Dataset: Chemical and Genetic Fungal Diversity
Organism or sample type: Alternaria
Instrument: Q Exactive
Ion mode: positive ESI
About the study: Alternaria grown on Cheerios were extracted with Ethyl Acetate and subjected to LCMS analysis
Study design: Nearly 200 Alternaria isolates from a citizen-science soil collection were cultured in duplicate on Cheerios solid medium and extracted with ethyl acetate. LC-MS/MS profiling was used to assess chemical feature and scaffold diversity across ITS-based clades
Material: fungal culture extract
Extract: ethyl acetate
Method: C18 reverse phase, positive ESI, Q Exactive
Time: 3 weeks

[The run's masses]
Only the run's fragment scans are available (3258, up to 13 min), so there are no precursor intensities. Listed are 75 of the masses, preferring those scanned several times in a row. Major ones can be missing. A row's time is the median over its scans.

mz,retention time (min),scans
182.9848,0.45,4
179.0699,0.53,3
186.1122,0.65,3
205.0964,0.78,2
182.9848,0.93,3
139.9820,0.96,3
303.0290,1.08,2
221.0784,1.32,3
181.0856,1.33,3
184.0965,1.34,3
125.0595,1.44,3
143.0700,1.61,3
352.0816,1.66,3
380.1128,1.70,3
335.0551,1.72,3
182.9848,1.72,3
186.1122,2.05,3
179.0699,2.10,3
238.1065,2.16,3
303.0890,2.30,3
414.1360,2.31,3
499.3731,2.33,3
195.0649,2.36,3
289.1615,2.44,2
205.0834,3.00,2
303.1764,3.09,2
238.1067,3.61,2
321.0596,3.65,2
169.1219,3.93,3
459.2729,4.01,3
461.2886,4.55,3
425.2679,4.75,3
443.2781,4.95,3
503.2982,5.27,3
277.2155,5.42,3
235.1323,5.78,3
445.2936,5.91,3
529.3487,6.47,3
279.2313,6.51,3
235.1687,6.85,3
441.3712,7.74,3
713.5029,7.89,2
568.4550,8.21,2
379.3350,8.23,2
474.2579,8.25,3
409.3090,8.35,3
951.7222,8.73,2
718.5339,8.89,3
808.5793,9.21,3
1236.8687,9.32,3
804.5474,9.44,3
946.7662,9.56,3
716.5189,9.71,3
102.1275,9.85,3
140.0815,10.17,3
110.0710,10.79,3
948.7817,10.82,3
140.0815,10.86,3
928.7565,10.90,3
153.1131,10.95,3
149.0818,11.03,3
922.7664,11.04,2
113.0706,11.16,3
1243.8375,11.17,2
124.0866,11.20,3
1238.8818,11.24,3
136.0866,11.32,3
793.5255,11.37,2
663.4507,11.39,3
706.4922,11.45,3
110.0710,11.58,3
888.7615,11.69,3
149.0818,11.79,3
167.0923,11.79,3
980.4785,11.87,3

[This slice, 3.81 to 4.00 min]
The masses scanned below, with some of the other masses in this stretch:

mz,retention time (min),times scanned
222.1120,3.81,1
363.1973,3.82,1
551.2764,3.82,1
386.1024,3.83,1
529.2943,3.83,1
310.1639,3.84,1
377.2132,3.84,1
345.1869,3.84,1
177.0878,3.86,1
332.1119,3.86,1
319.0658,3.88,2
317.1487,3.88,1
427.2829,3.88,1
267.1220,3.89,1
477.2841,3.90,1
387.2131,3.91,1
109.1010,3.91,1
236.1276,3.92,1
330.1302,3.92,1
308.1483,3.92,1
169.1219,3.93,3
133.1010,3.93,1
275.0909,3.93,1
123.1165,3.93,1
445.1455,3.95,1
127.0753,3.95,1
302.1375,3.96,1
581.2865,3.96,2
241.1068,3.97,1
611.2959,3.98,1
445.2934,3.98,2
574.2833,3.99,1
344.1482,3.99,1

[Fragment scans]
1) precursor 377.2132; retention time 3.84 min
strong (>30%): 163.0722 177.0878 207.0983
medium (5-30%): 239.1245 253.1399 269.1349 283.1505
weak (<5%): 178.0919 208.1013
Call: C14H28N6O6, [M+H]+, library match (level 2). SMILES O(C)CN(COC)c1nc(N(CO)COC)nc(N(COC)COC)n1.
Peak formulas, by exact mass: 163.0722 = C6H7N6+; 177.0878 = C7H9N6+; 207.0983 = C8H11N6O+; 283.1505 = C11H19N6O3+

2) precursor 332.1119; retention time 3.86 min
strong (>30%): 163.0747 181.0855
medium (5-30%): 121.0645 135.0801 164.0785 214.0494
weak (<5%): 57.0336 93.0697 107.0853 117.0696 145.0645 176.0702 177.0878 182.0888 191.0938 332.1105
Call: Ion formula probably C17H18NO6+.
Peak formulas, by exact mass: 117.0696 = C9H9+; 121.0645 = C8H9O+; 135.0801 = C9H11O+; 163.0747 = C10H11O2+; 181.0855 = C10H13O3+; 214.0494 = C12H8NO3+; 332.1105 = precursor

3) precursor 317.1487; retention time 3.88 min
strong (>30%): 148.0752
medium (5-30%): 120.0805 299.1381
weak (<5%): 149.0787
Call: Ion formula probably C17H21N2O4+.
Peak formulas, by exact mass: 120.0805 = C8H10N+; 148.0752 = C9H10NO+; 299.1381 = C17H19N2O3+ (loss of H2O)

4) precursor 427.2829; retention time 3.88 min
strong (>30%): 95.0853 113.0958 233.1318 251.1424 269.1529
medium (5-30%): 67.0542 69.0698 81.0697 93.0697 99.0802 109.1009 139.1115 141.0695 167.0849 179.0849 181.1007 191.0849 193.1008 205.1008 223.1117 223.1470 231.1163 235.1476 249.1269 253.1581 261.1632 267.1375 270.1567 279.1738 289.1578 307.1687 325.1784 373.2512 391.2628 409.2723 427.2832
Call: The ion is C27H39O4+.
Peak formulas, by exact mass: 67.0542 = C5H7+; 69.0698 = C5H9+; 81.0697 = C6H9+; 93.0697 = C7H9+; 95.0853 = C7H11+; 99.0802 = C6H11O+; 109.1009 = C8H13+; 113.0958 = C7H13O+; 139.1115 = C9H15O+; 141.0695 = C11H9+; 167.0849 = C13H11+; 179.0849 = C14H11+; 181.1007 = C14H13+; 191.0849 = C15H11+; 193.1008 = C15H13+; 205.1008 = C16H13+; 223.1117 = C16H15O+; 223.1470 = C17H19+; 231.1163 = C18H15+; 233.1318 = C18H17+; 235.1476 = C18H19+; 251.1424 = C18H19O+; 253.1581 = C18H21O+; 267.1375 = C18H19O2+; 269.1529 = C18H21O2+; 279.1738 = C20H23O+; 325.1784 = C21H25O3+; 373.2512 = C27H33O+ (loss of 3 H2O); 391.2628 = C27H35O2+ (loss of 2 H2O); 409.2723 = C27H37O3+ (loss of H2O); 427.2832 = precursor

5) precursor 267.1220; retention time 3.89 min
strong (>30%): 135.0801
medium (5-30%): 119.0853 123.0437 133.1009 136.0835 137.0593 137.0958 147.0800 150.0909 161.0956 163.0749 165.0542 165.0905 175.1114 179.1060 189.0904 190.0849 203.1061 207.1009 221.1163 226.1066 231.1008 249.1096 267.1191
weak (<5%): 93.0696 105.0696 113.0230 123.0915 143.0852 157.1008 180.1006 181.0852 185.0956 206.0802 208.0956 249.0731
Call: The ion is C14H19O5+.
Peak formulas, by exact mass: 119.0853 = C9H11+; 123.0437 = C7H7O2+; 133.1009 = C10H13+; 135.0801 = C9H11O+; 137.0593 = C8H9O2+; 137.0958 = C9H13O+; 143.0852 = C11H11+; 147.0800 = C10H11O+; 161.0956 = C11H13O+; 163.0749 = C10H11O2+; 165.0542 = C9H9O3+; 165.0905 = C10H13O2+; 175.1114 = C12H15O+ (loss of C2H4O4); 179.1060 = C11H15O2+ (loss of C3H4O3); 185.0956 = C13H13O+; 189.0904 = C12H13O2+ (loss of C2H6O3); 203.1061 = C13H15O2+ (loss of CH2O2 + H2O); 207.1009 = C12H15O3+ (loss of C2H4O2); 221.1163 = C13H17O3+ (loss of CH2O2); 231.1008 = C14H15O3+ (loss of 2 H2O); 267.1191 = precursor

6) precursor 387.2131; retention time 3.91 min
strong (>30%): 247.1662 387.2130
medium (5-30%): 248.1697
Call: Ion C21H32NaO5+, likely [M+Na]+ of C21H32O5; structure open.
Structure candidates for C21H32O5 [M+Na]+, most likely first: Talarolutin B, CC1CC(=O)C2=C(O1)OC1(C)CCC3C(C)(C)C(O)CC(O)C3(C)C1C2 0.22; Tricycloalternarene 6a, CC(CCC(O)C(C)(C)O)C1=CCC2(C)OC3=C(CC12)C(=O)CCC3O 0.11; Tricycloalternarene E, CC(CO)CCCC(C)C1=CCC2(C)OC3=C(CC12O)C(=O)C(O)CC3 0.11; Tricycloalternarene 6b, CC(CCC(O)C(C)(C)O)C1=CCC2(C)OC3=C(CC12)C(=O)C(O)CC3 0.08; something else 0.48
Peak formulas, by exact mass: 247.1662 = C14H24NaO2+; 387.2130 = precursor

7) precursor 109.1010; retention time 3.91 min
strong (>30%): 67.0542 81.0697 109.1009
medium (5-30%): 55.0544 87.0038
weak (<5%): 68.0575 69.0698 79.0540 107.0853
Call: The ion is C8H13+.
Peak formulas, by exact mass: 55.0544 = C4H7+ (loss of C4H6); 67.0542 = C5H7+ (loss of C3H6); 79.0540 = C6H7+ (loss of C2H6); 81.0697 = C6H9+ (loss of C2H4); 109.1009 = precursor

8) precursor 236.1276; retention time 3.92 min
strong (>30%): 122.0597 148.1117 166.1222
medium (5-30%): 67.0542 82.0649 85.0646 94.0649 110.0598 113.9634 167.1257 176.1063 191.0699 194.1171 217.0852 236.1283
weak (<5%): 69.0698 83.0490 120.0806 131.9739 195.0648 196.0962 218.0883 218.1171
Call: The ion is C13H18NO3+.
Peak formulas, by exact mass: 67.0542 = C5H7+; 69.0698 = C5H9+; 82.0649 = C5H8N+; 83.0490 = C5H7O+; 85.0646 = C5H9O+; 94.0649 = C6H8N+; 110.0598 = C6H8NO+; 122.0597 = C7H8NO+; 148.1117 = C10H14N+ (loss of C3H4O3); 166.1222 = C10H16NO+ (loss of C3H2O2); 176.1063 = C11H14NO+ (loss of C2H4O2); 191.0699 = C11H11O3+ (loss of C2H7N); 194.1171 = C11H16NO2+ (loss of C2H2O); 236.1283 = precursor

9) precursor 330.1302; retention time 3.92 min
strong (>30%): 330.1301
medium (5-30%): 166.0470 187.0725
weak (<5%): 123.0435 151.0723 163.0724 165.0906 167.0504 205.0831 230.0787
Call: Ion C16H21NNaO5+, likely [M+Na]+ of C16H21NO5; structure open.
Peak formulas, by exact mass: 123.0435 = C7H7O2+; 151.0723 = C7H12NaO2+; 163.0724 = C8H12NaO2+; 166.0470 = C6H9NNaO3+; 187.0725 = C10H12NaO2+; 205.0831 = C10H14NaO3+; 230.0787 = C11H13NNaO3+; 330.1301 = precursor

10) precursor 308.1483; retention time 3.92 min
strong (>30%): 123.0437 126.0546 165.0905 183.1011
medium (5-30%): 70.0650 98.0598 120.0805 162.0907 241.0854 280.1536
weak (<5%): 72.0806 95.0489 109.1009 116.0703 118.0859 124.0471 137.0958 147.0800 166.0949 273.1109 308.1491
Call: Comes out with scan 9, and together they fit one molecule, C16H21NO5, as [M+Na]+ there and [M+H]+ here. That would make the ion C16H22NO5+.
Peak formulas, by exact mass: 70.0650 = C4H8N+; 98.0598 = C5H8NO+; 109.1009 = C8H13+; 116.0703 = C5H10NO2+; 120.0805 = C8H10N+; 123.0437 = C7H7O2+; 126.0546 = C6H8NO2+; 162.0907 = C10H12NO+; 165.0905 = C10H13O2+; 183.1011 = C10H15O3+; 241.0854 = C15H13O3+; 280.1536 = C15H22NO4+ (loss of CO); 308.1491 = precursor

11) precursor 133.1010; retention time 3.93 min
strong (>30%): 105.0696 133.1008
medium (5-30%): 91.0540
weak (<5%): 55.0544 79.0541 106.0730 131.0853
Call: The ion is C10H13+.
Peak formulas, by exact mass: 79.0541 = C6H7+ (loss of C4H6); 91.0540 = C7H7+ (loss of C3H6); 105.0696 = C8H9+ (loss of C2H4); 133.1008 = precursor

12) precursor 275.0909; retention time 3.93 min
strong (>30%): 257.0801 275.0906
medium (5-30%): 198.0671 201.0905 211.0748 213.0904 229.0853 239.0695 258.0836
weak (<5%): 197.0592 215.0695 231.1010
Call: Ion C15H15O5+, likely [M+H]+ of C15H14O5; structure open. Likely class: Benzopyrans.
Structure candidates, most likely first: Altenuene, COc1cc(O)c2c(c1)C1=CC(O)C(O)CC1(C)OC2=O as [M+H-H2O]+ 0.06; (R)Semivioxanthin, COc1cc(O)c2c(O)c3c(cc2c1)CC(C)OC3=O as [M+H]+ 0.05; COc1cc(O)c2c(c1)C1=CC(=O)CCC1(C)OC2=O as [M+H]+ (in silico) 0.03; something else 0.86
Peak formulas, by exact mass: 197.0592 = C13H9O2+ (loss of C2H6O3); 201.0905 = C13H13O2+ (loss of C2H2O3); 211.0748 = C14H11O2+ (loss of CH2O2 + H2O); 213.0904 = C14H13O2+ (loss of CH2O3); 229.0853 = C14H13O3+ (loss of CH2O2); 239.0695 = C15H11O3+ (loss of 2 H2O); 257.0801 = C15H13O4+ (loss of H2O); 275.0906 = precursor

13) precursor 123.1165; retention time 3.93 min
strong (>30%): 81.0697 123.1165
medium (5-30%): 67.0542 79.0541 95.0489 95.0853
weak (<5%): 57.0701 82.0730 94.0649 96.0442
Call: The ion is C9H15+.
Peak formulas, by exact mass: 57.0701 = C4H9+ (loss of C5H6); 67.0542 = C5H7+ (loss of C4H8); 79.0541 = C6H7+ (loss of C3H8); 81.0697 = C6H9+ (loss of C3H6); 95.0853 = C7H11+ (loss of C2H4); 123.1165 = precursor

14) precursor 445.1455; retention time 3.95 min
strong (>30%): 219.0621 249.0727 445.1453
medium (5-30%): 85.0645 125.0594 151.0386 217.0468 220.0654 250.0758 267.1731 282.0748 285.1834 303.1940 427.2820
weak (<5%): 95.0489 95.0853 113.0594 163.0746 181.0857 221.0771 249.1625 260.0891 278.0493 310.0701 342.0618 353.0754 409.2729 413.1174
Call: Ion C21H26NaO9+, likely [M+Na]+ of C21H26O9; structure open.
Peak formulas, by exact mass: 85.0645 = C5H9O+; 95.0853 = C7H11+; 113.0594 = C6H9O2+; 125.0594 = C7H9O2+; 151.0386 = C8H7O3+; 163.0746 = C10H11O2+; 217.0468 = C10H10NaO4+; 219.0621 = C10H12NaO4+; 249.0727 = C11H14NaO5+; 249.1625 = C19H21+; 445.1453 = precursor

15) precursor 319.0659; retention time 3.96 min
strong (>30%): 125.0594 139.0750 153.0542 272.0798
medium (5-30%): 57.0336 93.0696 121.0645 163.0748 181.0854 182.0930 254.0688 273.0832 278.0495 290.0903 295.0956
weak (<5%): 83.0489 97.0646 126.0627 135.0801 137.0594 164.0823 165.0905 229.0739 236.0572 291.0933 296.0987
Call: Small ions: 153.0542 C8H9O3+, 125.0594 C7H9O2+, 93.0696 C7H9+, 57.0336 C3H5O+. Formula: undetermined. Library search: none.

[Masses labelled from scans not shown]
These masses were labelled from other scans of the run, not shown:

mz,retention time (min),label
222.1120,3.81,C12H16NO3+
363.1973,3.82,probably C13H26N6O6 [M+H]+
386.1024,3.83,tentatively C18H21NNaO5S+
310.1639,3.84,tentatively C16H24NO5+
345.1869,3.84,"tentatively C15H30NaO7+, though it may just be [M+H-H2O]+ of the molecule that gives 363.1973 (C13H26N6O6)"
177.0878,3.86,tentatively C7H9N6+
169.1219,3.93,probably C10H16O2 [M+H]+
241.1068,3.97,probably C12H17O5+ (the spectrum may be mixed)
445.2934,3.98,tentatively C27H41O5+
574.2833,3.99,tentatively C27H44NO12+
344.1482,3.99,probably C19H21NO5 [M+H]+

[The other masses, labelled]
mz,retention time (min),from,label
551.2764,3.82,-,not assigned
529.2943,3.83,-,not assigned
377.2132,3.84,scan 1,"putatively COCN(CO)c1nc(N(COC)COC)nc(N(COC)COC)n1, C14H28N6O6 [M+H]+, usually a lab contaminant"
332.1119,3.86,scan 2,tentatively C17H18NO6+
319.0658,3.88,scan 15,not assigned
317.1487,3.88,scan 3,tentatively C17H21N2O4+
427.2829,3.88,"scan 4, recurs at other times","C27H39O4+ (perhaps background, or a peak's tail)"
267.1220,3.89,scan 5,C14H19O5+
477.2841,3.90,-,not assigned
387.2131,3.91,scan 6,probably C21H32O5 [M+Na]+
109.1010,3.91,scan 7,C8H13+
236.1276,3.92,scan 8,C13H18NO3+
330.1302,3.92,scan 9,probably C16H21NO5 [M+Na]+
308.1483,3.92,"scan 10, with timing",probably [M+H]+ of the molecule that gives 330.1302 (C16H21NO5)
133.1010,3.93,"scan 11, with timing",probably [M+H-2H2O]+ of the molecule that gives 169.1219 (C10H16O2)
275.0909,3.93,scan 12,probably C15H14O5 [M+H]+
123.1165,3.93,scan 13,C9H15+
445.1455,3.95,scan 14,probably C21H26O9 [M+Na]+
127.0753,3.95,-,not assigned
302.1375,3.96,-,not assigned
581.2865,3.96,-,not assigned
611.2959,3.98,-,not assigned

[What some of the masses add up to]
- At 3.92 min, 2 masses probably come from one molecule, C16H21NO5: 330.1302 [M+Na]+ and 308.1483 [M+H]+.
- At 3.93 min, 2 masses probably come from one molecule, C10H16O2: 169.1219 [M+H]+ and 133.1010 [M+H-2H2O]+.